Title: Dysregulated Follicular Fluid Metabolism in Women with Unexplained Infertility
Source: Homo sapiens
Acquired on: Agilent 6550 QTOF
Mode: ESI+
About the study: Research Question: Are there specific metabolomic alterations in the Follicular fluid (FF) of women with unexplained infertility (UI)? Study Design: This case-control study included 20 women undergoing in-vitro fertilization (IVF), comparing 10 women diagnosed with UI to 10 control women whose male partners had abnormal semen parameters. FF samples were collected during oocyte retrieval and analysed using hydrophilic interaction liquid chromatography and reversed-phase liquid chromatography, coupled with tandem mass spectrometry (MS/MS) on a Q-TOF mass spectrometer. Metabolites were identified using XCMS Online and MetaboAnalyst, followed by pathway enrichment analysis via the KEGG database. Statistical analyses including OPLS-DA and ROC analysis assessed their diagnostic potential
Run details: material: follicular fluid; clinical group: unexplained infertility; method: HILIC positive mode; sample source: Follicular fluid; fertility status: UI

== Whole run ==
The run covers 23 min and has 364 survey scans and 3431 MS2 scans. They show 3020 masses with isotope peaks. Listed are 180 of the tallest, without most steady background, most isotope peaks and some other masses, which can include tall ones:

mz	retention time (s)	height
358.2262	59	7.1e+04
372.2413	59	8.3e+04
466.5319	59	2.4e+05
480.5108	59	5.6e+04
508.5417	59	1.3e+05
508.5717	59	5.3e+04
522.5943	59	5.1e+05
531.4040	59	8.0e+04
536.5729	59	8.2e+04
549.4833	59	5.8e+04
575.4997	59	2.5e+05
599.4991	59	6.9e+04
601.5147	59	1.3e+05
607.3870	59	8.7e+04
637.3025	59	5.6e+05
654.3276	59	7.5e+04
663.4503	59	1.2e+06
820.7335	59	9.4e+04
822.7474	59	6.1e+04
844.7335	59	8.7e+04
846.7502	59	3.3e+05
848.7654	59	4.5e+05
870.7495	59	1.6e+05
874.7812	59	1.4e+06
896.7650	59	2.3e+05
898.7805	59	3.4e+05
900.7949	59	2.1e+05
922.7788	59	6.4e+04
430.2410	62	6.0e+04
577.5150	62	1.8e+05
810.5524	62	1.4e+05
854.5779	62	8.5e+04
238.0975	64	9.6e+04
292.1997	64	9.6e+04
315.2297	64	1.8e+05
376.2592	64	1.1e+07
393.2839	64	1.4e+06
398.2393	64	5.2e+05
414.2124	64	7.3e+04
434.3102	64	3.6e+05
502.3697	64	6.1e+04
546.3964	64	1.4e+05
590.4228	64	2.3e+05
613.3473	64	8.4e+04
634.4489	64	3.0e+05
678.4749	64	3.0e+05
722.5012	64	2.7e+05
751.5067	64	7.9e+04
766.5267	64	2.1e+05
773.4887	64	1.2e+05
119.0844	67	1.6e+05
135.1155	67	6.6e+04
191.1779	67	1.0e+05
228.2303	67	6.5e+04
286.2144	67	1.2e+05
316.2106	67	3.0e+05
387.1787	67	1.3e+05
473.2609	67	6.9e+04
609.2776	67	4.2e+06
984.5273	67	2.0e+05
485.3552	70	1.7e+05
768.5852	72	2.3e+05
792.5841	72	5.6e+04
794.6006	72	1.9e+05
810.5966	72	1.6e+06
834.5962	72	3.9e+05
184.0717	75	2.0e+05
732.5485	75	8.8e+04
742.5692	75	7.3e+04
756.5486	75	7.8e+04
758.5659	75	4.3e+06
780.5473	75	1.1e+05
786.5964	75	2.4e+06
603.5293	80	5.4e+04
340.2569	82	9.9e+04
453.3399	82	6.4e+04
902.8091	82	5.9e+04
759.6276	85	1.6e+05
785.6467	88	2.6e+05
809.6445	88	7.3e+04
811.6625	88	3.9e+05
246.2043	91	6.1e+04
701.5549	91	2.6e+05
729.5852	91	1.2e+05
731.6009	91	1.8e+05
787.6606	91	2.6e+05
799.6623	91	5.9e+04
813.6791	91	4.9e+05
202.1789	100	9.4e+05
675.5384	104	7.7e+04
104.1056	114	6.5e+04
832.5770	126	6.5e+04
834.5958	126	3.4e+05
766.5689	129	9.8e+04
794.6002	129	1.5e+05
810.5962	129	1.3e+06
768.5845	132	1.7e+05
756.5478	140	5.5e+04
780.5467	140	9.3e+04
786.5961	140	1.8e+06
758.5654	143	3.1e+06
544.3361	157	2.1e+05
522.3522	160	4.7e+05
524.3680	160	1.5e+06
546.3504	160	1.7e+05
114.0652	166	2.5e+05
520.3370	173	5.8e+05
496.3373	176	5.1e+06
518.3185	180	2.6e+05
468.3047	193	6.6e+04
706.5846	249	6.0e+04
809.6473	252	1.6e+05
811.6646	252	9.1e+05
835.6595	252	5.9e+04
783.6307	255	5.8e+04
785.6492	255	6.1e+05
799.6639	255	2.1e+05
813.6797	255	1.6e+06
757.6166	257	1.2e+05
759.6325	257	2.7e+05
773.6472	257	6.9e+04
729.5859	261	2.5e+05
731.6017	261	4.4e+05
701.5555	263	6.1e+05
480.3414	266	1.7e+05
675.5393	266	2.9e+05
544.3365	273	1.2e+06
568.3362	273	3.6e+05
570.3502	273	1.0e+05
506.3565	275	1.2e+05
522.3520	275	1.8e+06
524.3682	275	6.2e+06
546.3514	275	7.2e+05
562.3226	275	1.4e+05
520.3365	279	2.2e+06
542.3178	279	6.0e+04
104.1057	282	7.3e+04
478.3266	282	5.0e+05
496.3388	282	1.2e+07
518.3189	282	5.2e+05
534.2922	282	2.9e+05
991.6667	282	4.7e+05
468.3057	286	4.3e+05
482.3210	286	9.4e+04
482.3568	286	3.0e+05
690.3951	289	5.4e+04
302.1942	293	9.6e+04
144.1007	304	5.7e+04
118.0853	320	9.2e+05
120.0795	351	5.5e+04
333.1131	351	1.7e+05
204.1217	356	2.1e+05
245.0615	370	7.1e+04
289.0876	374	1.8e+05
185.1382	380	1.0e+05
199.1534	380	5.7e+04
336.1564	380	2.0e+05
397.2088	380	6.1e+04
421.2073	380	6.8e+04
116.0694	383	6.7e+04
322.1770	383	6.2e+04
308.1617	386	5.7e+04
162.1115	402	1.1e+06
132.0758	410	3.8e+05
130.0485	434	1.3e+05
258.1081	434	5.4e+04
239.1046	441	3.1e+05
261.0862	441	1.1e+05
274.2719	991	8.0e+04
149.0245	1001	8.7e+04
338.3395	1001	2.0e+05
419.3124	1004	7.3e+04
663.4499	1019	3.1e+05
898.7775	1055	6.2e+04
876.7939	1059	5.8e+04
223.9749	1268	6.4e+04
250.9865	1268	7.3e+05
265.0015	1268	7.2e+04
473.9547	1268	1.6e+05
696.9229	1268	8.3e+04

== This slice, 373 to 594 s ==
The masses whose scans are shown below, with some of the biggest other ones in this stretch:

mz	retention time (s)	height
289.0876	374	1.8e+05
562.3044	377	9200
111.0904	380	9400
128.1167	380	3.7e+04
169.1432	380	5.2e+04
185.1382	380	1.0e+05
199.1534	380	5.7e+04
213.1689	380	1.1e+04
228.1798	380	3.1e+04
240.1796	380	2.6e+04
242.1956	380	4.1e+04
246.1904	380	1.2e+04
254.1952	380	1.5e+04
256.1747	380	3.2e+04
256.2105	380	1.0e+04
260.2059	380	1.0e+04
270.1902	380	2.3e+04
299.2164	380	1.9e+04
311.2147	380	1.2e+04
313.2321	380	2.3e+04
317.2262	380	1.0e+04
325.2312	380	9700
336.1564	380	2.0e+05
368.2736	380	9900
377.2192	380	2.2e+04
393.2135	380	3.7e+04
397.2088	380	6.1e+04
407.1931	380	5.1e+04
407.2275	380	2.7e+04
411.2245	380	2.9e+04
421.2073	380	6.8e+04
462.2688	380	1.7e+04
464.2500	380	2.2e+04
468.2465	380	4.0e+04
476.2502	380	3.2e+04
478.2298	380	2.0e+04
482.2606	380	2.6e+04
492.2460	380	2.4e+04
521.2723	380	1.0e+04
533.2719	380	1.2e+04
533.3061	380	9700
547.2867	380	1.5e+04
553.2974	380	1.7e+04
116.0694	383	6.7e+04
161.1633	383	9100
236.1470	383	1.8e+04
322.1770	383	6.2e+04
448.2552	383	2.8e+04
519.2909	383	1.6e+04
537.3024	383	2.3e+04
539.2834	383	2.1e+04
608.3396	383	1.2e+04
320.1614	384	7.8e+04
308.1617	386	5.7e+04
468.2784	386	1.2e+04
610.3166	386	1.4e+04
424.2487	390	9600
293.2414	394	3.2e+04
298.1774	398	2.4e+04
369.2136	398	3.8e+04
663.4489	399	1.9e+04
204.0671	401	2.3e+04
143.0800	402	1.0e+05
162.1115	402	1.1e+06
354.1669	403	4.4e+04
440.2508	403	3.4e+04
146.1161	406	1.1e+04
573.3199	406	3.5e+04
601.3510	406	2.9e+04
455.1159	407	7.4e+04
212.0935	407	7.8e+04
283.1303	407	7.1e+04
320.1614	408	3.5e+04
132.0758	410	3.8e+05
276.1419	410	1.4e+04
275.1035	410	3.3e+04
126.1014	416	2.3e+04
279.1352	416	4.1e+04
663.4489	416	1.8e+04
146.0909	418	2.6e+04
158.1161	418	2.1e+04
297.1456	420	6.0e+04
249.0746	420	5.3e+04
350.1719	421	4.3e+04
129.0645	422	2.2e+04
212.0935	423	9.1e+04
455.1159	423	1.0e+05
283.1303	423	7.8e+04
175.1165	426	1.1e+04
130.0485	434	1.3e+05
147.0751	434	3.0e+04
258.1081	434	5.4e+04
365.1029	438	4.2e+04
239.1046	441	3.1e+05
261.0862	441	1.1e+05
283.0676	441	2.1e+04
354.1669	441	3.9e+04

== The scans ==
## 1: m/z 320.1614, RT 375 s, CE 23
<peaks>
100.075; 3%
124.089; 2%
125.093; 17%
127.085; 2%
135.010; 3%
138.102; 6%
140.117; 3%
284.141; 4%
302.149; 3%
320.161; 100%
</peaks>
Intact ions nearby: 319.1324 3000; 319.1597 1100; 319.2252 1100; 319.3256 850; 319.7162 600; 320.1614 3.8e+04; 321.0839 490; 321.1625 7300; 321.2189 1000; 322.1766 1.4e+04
Small ions: 140.117 C7H14N3+, 127.085 C6H11N2O+.

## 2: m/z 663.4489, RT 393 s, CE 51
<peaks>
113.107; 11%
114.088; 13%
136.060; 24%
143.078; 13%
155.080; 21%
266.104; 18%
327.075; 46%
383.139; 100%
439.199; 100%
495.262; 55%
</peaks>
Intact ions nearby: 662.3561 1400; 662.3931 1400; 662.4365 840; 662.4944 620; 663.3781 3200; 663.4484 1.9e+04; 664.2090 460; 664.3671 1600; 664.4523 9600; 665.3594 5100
Ion formula C42H64O4P+; adduct and structure open. Confidence 0.97. Likely class: Organic phosphoric acids and derivatives.
Structure candidates for C42H63O4P [M+H]+, most likely first:
  Tris(2,4-di-tert-butylphenyl)phosphate, CC(C)(C)c1ccc(OP(=O)(Oc2ccc(C(C)(C)C)cc2C(C)(C)C)Oc2ccc(C(C)(C)C)cc2C(C)(C)C)c(C(C)(C)C)c1 14%
  something else 86%
Peaks:
  266.104 C14H19O3P+•
  327.075 C18H16O4P+
  439.199 C26H32O4P+
  495.262 C30H40O4P+

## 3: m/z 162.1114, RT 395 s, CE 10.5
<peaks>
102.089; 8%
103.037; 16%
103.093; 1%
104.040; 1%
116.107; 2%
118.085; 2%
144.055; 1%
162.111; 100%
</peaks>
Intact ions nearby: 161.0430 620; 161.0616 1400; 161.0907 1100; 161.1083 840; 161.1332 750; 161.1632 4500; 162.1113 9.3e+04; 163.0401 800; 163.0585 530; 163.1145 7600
Ion formula C7H16NO3+; adduct and structure open. This scan alone may not settle the call. Confidence 0.98.
Structure candidates for C7H16NO3 [M]+, most likely first:
  Carnitine, C[N+](C)(C)CC(O)CC(=O)O 18%
  CC(=O)OC(O)C[N+](C)(C)C (in silico) 13%
  (2-hydroxy-3-methoxy-3-oxopropyl)-trimethylazanium, COC(=O)C(O)C[N+](C)(C)C 9%
  something else 60%
Peaks:
  103.037 C4H7O3+ (loss of C3H9N)
  118.085 C5H12NO2+ (loss of C2H4O)
  162.111 C7H16NO3+ precursor

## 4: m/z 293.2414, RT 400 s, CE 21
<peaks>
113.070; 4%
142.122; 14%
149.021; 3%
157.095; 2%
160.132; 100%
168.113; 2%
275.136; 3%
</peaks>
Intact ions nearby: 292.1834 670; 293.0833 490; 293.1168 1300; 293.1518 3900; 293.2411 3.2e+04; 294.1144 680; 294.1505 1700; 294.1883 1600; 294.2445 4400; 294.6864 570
[M+H]+ of C14H32N2O4; best candidate, uncertain: Edetol, CC(O)CN(CCN(CC(C)O)CC(C)O)CC(C)O. The call may need more than this one scan. Confidence 0.54.
Structure candidates for C14H32N2O4 [M+H]+, most likely first:
  Edetol, CC(O)CN(CCN(CC(C)O)CC(C)O)CC(C)O 54%
  something else 46%
Peaks:
  142.122 C8H16NO+
  160.132 C8H18NO2+

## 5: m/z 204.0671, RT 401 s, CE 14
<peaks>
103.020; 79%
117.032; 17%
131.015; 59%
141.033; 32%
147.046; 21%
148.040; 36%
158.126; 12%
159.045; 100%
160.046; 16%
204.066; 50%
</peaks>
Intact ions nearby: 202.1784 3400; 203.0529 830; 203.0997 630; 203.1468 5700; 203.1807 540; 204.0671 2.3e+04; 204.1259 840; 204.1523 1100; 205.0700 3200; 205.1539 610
Neutral losses: CH3NO to 159.045.

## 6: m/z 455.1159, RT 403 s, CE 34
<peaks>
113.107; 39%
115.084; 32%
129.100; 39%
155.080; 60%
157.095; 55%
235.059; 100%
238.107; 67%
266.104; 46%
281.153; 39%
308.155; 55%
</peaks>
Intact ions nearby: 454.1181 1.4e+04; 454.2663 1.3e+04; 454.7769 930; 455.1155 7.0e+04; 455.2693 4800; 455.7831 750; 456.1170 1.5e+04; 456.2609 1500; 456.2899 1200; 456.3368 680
Small ions: 155.080 C7H11N2O2+, 113.107 C6H13N2+. Candidate ion formulas, none certain: C13H23N6O10S+, score 0.17.

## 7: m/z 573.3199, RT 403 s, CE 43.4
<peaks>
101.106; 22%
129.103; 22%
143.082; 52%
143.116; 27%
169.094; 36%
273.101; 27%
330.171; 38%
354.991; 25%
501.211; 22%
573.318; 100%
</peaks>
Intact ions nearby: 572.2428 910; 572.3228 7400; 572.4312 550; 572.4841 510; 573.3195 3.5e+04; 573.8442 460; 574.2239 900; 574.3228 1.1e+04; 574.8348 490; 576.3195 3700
Small ions: 143.116 C7H15N2O+.

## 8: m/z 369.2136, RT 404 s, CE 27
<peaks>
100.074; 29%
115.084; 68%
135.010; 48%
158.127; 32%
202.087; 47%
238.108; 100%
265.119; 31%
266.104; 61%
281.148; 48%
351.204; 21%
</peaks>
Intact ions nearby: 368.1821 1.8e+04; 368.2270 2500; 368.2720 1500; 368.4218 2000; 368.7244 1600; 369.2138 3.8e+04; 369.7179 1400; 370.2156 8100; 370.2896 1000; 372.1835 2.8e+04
Neutral losses: H2O to 351.204. Small ions: 158.127 C7H16N3O+.

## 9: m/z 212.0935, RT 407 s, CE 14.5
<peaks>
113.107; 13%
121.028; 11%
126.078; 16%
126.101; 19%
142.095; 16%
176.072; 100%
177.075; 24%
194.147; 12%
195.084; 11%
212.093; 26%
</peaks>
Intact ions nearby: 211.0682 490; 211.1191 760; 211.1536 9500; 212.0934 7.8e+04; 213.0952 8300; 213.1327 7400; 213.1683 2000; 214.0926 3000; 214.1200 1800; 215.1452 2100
Neutral losses: 2 H2O to 176.072. Small ions: 126.101 C6H12N3+. Candidate ion formulas, none certain: C7H18NO4S+, score 0.14.

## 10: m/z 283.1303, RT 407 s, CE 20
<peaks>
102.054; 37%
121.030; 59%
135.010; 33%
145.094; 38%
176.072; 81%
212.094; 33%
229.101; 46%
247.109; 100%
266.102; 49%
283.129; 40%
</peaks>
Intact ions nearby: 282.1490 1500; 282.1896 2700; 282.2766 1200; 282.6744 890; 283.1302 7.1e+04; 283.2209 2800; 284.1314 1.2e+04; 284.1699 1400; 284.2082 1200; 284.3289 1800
Likely formula C10H22N2O5S ([M+H]+, ion C10H23N2O5S+). Confidence 0.75.
Peaks:
  102.054 C4H8NO2+
  121.030 C4H9O2S+
  135.010 C4H7O3S+
  176.072 C7H14NO2S+
  247.109 C10H19N2O3S+ (loss of 2 H2O)
  266.102 C10H20NO5S+ (loss of NH3)
  283.129 C10H23N2O5S+ precursor

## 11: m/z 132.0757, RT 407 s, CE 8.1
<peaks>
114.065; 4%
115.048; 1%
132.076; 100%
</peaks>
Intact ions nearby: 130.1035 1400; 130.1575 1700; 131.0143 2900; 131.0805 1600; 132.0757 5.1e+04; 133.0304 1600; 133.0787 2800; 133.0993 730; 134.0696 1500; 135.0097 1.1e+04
Likely formula C4H9N3O2 ([M+H]+, ion C4H10N3O2+). Confidence 0.97.
Structure candidates, most likely first:
  2,5-Diketopiperazine, OC1=NCC(O)=NC1 as [M+NH4]+ 7%
  Dioxy-creatinine, CN1CC(O)=NC1=O as [M+NH4]+ 4%
  3-Guanidinopropionic acid, NC(N)=NCCC(=O)O as [M+H]+ 3%
  something else 86%
Peaks:
  114.065 C4H8N3O+ (loss of H2O)
  115.048 C4H7N2O2+ (loss of NH3)
  132.076 C4H10N3O2+ precursor

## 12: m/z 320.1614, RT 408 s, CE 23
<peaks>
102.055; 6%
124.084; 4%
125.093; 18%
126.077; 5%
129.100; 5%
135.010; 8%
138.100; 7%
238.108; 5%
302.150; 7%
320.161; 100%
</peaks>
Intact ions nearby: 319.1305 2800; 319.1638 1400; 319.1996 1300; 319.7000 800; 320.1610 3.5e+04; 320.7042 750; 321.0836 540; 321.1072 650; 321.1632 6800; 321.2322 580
Neutral losses: H2O to 302.150.

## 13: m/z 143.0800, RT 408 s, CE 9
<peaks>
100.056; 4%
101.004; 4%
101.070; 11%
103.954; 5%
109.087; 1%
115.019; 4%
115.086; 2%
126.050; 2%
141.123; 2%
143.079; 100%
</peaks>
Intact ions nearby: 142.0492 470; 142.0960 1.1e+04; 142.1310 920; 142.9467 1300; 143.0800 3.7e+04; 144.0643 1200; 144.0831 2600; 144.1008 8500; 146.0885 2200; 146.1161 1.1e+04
Ion formula probably C6H11N2O2+. Possibly formed in the source.

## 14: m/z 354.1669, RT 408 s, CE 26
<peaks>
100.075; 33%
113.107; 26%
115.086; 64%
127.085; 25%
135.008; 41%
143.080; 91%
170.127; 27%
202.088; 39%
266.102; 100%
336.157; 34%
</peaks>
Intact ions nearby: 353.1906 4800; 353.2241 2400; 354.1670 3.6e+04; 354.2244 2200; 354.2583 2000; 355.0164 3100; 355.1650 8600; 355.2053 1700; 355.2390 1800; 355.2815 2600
Neutral losses: H2O to 336.157. Small ions: 143.080 C6H11N2O2+, 127.085 C6H11N2O+, 100.075 C5H10NO+.

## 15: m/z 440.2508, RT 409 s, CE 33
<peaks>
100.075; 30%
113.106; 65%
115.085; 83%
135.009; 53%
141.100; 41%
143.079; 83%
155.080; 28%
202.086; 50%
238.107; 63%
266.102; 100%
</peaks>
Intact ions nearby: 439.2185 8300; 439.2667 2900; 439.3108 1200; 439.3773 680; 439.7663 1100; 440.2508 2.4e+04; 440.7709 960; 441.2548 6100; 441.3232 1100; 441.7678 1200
Small ions: 155.080 C7H11N2O2+, 115.085 C5H11N2O+, 113.106 C6H13N2+.

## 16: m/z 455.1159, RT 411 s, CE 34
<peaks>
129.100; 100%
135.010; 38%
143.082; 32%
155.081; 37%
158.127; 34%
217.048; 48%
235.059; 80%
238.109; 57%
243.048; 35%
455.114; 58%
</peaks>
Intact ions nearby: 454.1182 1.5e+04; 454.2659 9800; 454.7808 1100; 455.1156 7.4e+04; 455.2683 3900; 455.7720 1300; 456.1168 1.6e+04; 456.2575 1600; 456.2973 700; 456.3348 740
Small ions: 158.127 C7H16N3O+.

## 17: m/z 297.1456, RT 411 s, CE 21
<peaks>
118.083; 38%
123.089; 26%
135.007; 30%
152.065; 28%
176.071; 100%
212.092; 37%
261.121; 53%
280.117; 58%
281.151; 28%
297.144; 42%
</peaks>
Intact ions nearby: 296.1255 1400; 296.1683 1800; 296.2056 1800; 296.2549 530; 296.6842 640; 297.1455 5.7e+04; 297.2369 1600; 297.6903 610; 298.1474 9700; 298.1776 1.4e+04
Not annotated.

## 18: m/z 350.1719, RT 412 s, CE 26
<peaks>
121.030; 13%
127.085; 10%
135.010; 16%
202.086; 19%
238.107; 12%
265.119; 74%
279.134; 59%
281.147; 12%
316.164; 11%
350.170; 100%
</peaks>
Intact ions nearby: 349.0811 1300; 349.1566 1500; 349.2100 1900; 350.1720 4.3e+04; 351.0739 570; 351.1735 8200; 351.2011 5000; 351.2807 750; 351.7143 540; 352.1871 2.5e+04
Candidate ion formulas, none certain: C14H28N3O5S+, score 0.60. If right, neutral C14H27N3O5S, [M+H]+. Under C14H28N3O5S+: peaks explained: 281.147 C14H21N2O4+, 279.134 C11H23N2O4S+, 265.119 C10H21N2O4S+, 135.010 C4H7O3S+, 127.085 C6H11N2O+, 121.030 C4H9O2S+.

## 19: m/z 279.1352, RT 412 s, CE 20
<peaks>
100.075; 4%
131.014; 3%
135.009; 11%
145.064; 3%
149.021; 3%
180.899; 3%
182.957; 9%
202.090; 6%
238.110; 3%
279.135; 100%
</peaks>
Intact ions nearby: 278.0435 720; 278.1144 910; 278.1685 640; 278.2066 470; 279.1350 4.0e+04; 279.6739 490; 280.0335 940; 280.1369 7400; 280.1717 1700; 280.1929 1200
Small ions: 100.075 C5H10NO+.

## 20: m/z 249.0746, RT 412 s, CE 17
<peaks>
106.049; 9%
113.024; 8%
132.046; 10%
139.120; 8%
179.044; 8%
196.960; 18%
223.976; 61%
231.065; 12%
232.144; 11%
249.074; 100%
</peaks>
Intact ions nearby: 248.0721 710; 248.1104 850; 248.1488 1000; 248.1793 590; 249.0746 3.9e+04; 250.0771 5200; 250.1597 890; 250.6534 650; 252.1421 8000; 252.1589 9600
Neutral losses: H2O to 231.065. Small ions: 106.049 C3H8NO3+.

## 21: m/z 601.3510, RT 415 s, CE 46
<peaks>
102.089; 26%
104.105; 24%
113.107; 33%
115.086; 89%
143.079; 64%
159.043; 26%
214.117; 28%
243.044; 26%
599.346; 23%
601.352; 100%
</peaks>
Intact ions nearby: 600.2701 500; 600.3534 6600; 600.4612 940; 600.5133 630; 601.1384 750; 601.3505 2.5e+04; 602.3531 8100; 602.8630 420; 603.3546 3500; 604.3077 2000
Small ions: 115.086 C5H11N2O+, 113.107 C6H13N2+.

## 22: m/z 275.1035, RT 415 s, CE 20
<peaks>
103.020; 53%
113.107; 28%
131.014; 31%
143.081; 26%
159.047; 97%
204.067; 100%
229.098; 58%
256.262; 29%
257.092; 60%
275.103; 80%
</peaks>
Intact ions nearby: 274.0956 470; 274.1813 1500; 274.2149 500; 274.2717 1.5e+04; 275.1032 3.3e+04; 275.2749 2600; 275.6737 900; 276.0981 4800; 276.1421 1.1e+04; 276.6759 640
Neutral losses: H2O to 257.092, CH2O2 to 229.098.

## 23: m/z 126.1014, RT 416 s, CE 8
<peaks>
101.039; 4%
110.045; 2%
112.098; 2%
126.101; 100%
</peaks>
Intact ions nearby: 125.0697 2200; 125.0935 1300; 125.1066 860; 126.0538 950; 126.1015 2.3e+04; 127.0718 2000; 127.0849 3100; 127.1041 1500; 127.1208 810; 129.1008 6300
Ion formula C6H12N3+; adduct and structure open. This scan alone may not settle the call.

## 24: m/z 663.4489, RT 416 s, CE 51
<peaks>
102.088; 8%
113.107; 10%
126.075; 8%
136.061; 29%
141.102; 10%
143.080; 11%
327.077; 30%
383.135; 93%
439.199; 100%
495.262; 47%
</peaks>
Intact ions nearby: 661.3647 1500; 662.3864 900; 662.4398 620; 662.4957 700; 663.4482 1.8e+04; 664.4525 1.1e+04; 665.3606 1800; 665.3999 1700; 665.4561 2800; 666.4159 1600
Ion formula C42H64O4P+; adduct and structure open.

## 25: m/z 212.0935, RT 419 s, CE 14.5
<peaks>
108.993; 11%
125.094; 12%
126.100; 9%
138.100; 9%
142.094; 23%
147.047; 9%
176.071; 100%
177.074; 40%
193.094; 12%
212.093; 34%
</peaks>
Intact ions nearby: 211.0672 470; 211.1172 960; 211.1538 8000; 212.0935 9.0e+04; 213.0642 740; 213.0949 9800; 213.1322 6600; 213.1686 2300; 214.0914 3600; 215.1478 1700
Neutral losses: 2 H2O to 176.071.

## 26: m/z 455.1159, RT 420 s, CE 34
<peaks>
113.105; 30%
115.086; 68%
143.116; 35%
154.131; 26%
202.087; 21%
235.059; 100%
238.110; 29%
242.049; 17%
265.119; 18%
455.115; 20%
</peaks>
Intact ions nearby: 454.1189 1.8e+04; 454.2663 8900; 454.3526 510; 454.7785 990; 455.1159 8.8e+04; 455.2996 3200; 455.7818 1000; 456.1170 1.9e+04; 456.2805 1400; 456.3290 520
Small ions: 115.086 C5H11N2O+.

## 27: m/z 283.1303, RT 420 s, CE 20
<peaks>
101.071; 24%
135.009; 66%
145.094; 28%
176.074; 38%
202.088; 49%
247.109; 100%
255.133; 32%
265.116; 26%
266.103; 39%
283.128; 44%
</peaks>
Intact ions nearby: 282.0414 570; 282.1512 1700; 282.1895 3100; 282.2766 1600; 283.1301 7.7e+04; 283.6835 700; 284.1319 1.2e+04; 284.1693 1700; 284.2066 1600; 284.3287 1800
Neutral losses: NH3 to 266.103, 2 H2O to 247.109. Candidate ion formulas, none certain: C10H23N2O5S+, score 0.17.

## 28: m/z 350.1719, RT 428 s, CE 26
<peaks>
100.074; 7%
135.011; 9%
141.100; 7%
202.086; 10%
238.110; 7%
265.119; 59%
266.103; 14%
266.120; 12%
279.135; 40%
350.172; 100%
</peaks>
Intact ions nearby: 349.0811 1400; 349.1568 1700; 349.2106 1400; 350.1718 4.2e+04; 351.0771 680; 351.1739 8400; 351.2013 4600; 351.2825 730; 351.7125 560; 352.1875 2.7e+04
Probably not a sample metabolite as such: iron adduct ion, FeC15H34O5+. Confidence 0.57.

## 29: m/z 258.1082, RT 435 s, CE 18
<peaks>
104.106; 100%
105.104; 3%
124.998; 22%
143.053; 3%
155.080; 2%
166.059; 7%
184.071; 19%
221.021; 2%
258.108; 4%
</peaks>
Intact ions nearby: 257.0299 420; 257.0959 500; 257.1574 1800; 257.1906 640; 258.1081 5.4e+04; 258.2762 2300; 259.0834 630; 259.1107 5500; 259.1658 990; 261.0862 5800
Ion formula C8H21NO6P+; adduct and structure open. This scan alone may not settle the call. Confidence 0.98.
Peaks:
  104.106 C5H14NO+
  124.998 C2H6O4P+
  184.071 C5H15NO4P+ (loss of C3H6O2)
  258.108 C8H21NO6P+ precursor

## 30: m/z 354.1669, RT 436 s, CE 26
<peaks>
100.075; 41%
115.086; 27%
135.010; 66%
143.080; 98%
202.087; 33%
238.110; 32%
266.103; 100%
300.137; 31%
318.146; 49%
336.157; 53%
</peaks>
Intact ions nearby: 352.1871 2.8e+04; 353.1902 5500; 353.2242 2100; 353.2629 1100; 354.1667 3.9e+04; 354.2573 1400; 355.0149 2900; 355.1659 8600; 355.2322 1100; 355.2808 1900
Neutral losses: 2 H2O to 318.146. Small ions: 143.080 C6H11N2O2+, 115.086 C5H11N2O+, 100.075 C5H10NO+.

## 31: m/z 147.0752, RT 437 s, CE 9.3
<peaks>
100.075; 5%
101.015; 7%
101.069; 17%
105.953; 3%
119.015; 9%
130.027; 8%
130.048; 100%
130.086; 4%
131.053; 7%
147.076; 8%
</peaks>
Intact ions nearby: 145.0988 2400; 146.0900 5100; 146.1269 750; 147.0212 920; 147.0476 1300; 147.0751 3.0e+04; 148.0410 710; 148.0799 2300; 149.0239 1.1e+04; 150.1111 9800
Ion formula C5H11N2O3+; adduct and structure open. Another ion of the same compound would help confirm this. Confidence 0.92.
Peaks:
  101.069 C4H9N2O+ (loss of CH2O2)
  130.048 C5H8NO3+ (loss of NH3)
  147.076 C5H11N2O3+ precursor

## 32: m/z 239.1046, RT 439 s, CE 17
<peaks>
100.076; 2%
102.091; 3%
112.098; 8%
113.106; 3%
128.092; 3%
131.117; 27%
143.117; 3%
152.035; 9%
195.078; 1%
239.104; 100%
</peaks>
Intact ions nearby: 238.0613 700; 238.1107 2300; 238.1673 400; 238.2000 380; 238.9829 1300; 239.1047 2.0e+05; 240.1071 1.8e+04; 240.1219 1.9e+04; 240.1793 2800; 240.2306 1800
Tentatively 4-(2-Hydroxyethyl)-1-piperazineethanesulfonic acid, O=S(=O)(O)CCN1CCN(CCO)CC1 or a related isomer (C8H18N2O4S, [M+H]+). Confidence 0.70. Likely class: Diazinanes.
Structure candidates for C8H18N2O4S [M+H]+, most likely first:
  4-(2-Hydroxyethyl)-1-piperazineethanesulfonic acid, O=S(=O)(O)CCN1CCN(CCO)CC1 42%
  something else 58%
Peaks:
  100.076 C5H10NO+
  102.091 C5H12NO+
  113.106 C6H13N2+
  131.117 C6H15N2O+
  143.117 C7H15N2O+ (loss of CH4O3S)
  152.035 C4H10NO3S+ (loss of C4H9NO)
  195.078 C6H15N2O3S+ (loss of C2H4O)
  239.104 C8H19N2O4S+ precursor

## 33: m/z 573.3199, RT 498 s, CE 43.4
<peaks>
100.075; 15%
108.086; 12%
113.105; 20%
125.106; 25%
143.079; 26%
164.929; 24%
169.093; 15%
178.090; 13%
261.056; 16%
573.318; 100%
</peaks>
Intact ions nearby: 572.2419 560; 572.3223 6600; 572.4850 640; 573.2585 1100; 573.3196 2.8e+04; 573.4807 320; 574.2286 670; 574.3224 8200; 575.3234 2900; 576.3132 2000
Small ions: 125.106 C7H13N2+, 100.075 C5H10NO+.

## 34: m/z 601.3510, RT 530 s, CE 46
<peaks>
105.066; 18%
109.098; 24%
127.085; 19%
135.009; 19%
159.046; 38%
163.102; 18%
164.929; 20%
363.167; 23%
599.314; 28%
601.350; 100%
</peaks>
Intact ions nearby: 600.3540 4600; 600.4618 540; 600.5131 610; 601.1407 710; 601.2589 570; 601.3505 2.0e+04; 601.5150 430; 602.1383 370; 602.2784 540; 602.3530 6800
Small ions: 127.085 C6H11N2O+.

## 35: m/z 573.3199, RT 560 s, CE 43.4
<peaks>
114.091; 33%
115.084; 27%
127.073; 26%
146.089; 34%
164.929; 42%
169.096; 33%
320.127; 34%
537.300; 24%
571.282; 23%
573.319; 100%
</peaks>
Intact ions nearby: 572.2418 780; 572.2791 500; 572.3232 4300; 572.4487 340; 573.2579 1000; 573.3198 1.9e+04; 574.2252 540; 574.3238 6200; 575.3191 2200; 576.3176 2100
Small ions: 114.091 C6H12NO+.

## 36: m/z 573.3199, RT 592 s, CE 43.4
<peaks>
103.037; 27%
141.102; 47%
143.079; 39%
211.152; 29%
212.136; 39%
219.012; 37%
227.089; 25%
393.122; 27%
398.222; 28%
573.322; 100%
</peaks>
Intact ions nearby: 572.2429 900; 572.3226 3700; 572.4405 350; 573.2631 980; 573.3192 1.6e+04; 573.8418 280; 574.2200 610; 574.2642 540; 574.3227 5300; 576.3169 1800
Unassigned.

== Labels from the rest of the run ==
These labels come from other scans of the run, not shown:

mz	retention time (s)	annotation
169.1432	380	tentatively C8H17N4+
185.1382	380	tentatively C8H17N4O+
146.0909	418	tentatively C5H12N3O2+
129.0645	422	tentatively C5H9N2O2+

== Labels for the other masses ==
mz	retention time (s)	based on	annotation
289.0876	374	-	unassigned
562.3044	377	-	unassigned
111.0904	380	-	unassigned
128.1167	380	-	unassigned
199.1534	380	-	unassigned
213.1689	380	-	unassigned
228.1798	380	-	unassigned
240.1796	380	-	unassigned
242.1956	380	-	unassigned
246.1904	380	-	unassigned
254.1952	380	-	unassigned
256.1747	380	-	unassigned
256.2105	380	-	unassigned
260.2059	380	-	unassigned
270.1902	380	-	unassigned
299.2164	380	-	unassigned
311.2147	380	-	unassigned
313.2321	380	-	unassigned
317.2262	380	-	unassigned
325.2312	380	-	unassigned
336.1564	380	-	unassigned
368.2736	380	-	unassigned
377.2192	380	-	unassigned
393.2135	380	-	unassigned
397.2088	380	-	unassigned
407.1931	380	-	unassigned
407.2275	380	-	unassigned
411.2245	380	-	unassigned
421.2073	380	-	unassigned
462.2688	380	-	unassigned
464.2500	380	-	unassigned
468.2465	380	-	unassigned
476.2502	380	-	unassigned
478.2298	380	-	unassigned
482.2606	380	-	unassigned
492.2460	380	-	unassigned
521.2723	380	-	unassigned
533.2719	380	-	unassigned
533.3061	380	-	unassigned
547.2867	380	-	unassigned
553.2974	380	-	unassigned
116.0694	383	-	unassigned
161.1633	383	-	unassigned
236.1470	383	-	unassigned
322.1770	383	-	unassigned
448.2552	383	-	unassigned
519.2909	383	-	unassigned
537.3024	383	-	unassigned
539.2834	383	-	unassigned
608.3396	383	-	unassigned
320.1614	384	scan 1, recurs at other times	unassigned (perhaps background, or a peak's tail)
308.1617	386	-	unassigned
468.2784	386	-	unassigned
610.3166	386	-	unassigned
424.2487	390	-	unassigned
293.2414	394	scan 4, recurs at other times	tentatively Edetol, C14H32N2O4 [M+H]+, usually a lab contaminant (perhaps background, or a peak's tail)
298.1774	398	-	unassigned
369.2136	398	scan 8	unassigned
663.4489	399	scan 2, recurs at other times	C42H64O4P+ (perhaps background, or a peak's tail)
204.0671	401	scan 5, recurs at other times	unassigned (perhaps background, or a peak's tail)
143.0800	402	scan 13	tentatively C6H11N2O2+
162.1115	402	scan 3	probably C7H16NO3+
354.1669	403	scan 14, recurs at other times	unassigned (perhaps background, or a peak's tail)
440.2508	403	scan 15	unassigned
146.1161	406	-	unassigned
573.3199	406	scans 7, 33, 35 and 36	unassigned
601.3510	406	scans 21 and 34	unassigned
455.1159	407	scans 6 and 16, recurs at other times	unassigned (perhaps background, or a peak's tail)
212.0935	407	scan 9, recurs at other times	unassigned (perhaps background, or a peak's tail)
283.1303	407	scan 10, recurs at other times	probably C10H22N2O5S [M+H]+ (perhaps background, or a peak's tail)
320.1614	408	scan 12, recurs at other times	unassigned (perhaps background, or a peak's tail)
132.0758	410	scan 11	probably C4H9N3O2 [M+H]+
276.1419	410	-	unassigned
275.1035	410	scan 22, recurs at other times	unassigned (perhaps background, or a peak's tail)
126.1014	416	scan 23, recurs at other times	probably C6H12N3+ (perhaps background, or a peak's tail)
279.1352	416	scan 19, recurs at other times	unassigned (perhaps background, or a peak's tail)
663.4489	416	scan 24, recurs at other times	probably C42H64O4P+ (perhaps background, or a peak's tail)
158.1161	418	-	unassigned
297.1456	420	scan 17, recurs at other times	unassigned (perhaps background, or a peak's tail)
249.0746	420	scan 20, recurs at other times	unassigned (perhaps background, or a peak's tail)
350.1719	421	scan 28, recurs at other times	probably an iron adduct ion (perhaps background, or a peak's tail)
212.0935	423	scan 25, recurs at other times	unassigned (perhaps background, or a peak's tail)
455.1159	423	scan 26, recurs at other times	unassigned (perhaps background, or a peak's tail)
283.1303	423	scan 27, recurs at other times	unassigned (perhaps background, or a peak's tail)
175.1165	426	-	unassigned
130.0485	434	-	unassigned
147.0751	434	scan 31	probably C5H11N2O3+
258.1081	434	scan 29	probably C8H21NO6P+
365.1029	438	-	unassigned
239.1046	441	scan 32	tentatively 4-(2-Hydroxyethyl)-1-piperazineethanesulfonic acid or an isomer, C8H18N2O4S [M+H]+, usually a lab contaminant
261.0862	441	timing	probably [M+Na]+ of the molecule that gives 239.1046 (C8H18N2O4S), usually a lab contaminant
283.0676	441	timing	probably [M+2Na-H]+ of the molecule that gives 239.1046 (C8H18N2O4S), usually a lab contaminant
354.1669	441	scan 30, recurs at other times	unassigned (perhaps background, or a peak's tail)

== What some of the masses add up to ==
- At 441 s, 3 masses probably come from one molecule, tentatively 4-(2-Hydroxyethyl)-1-piperazineethanesulfonic acid or an isomer (C8H18N2O4S), usually a lab contaminant: 239.1046 [M+H]+, 261.0862 [M+Na]+ and 283.0676 [M+2Na-H]+.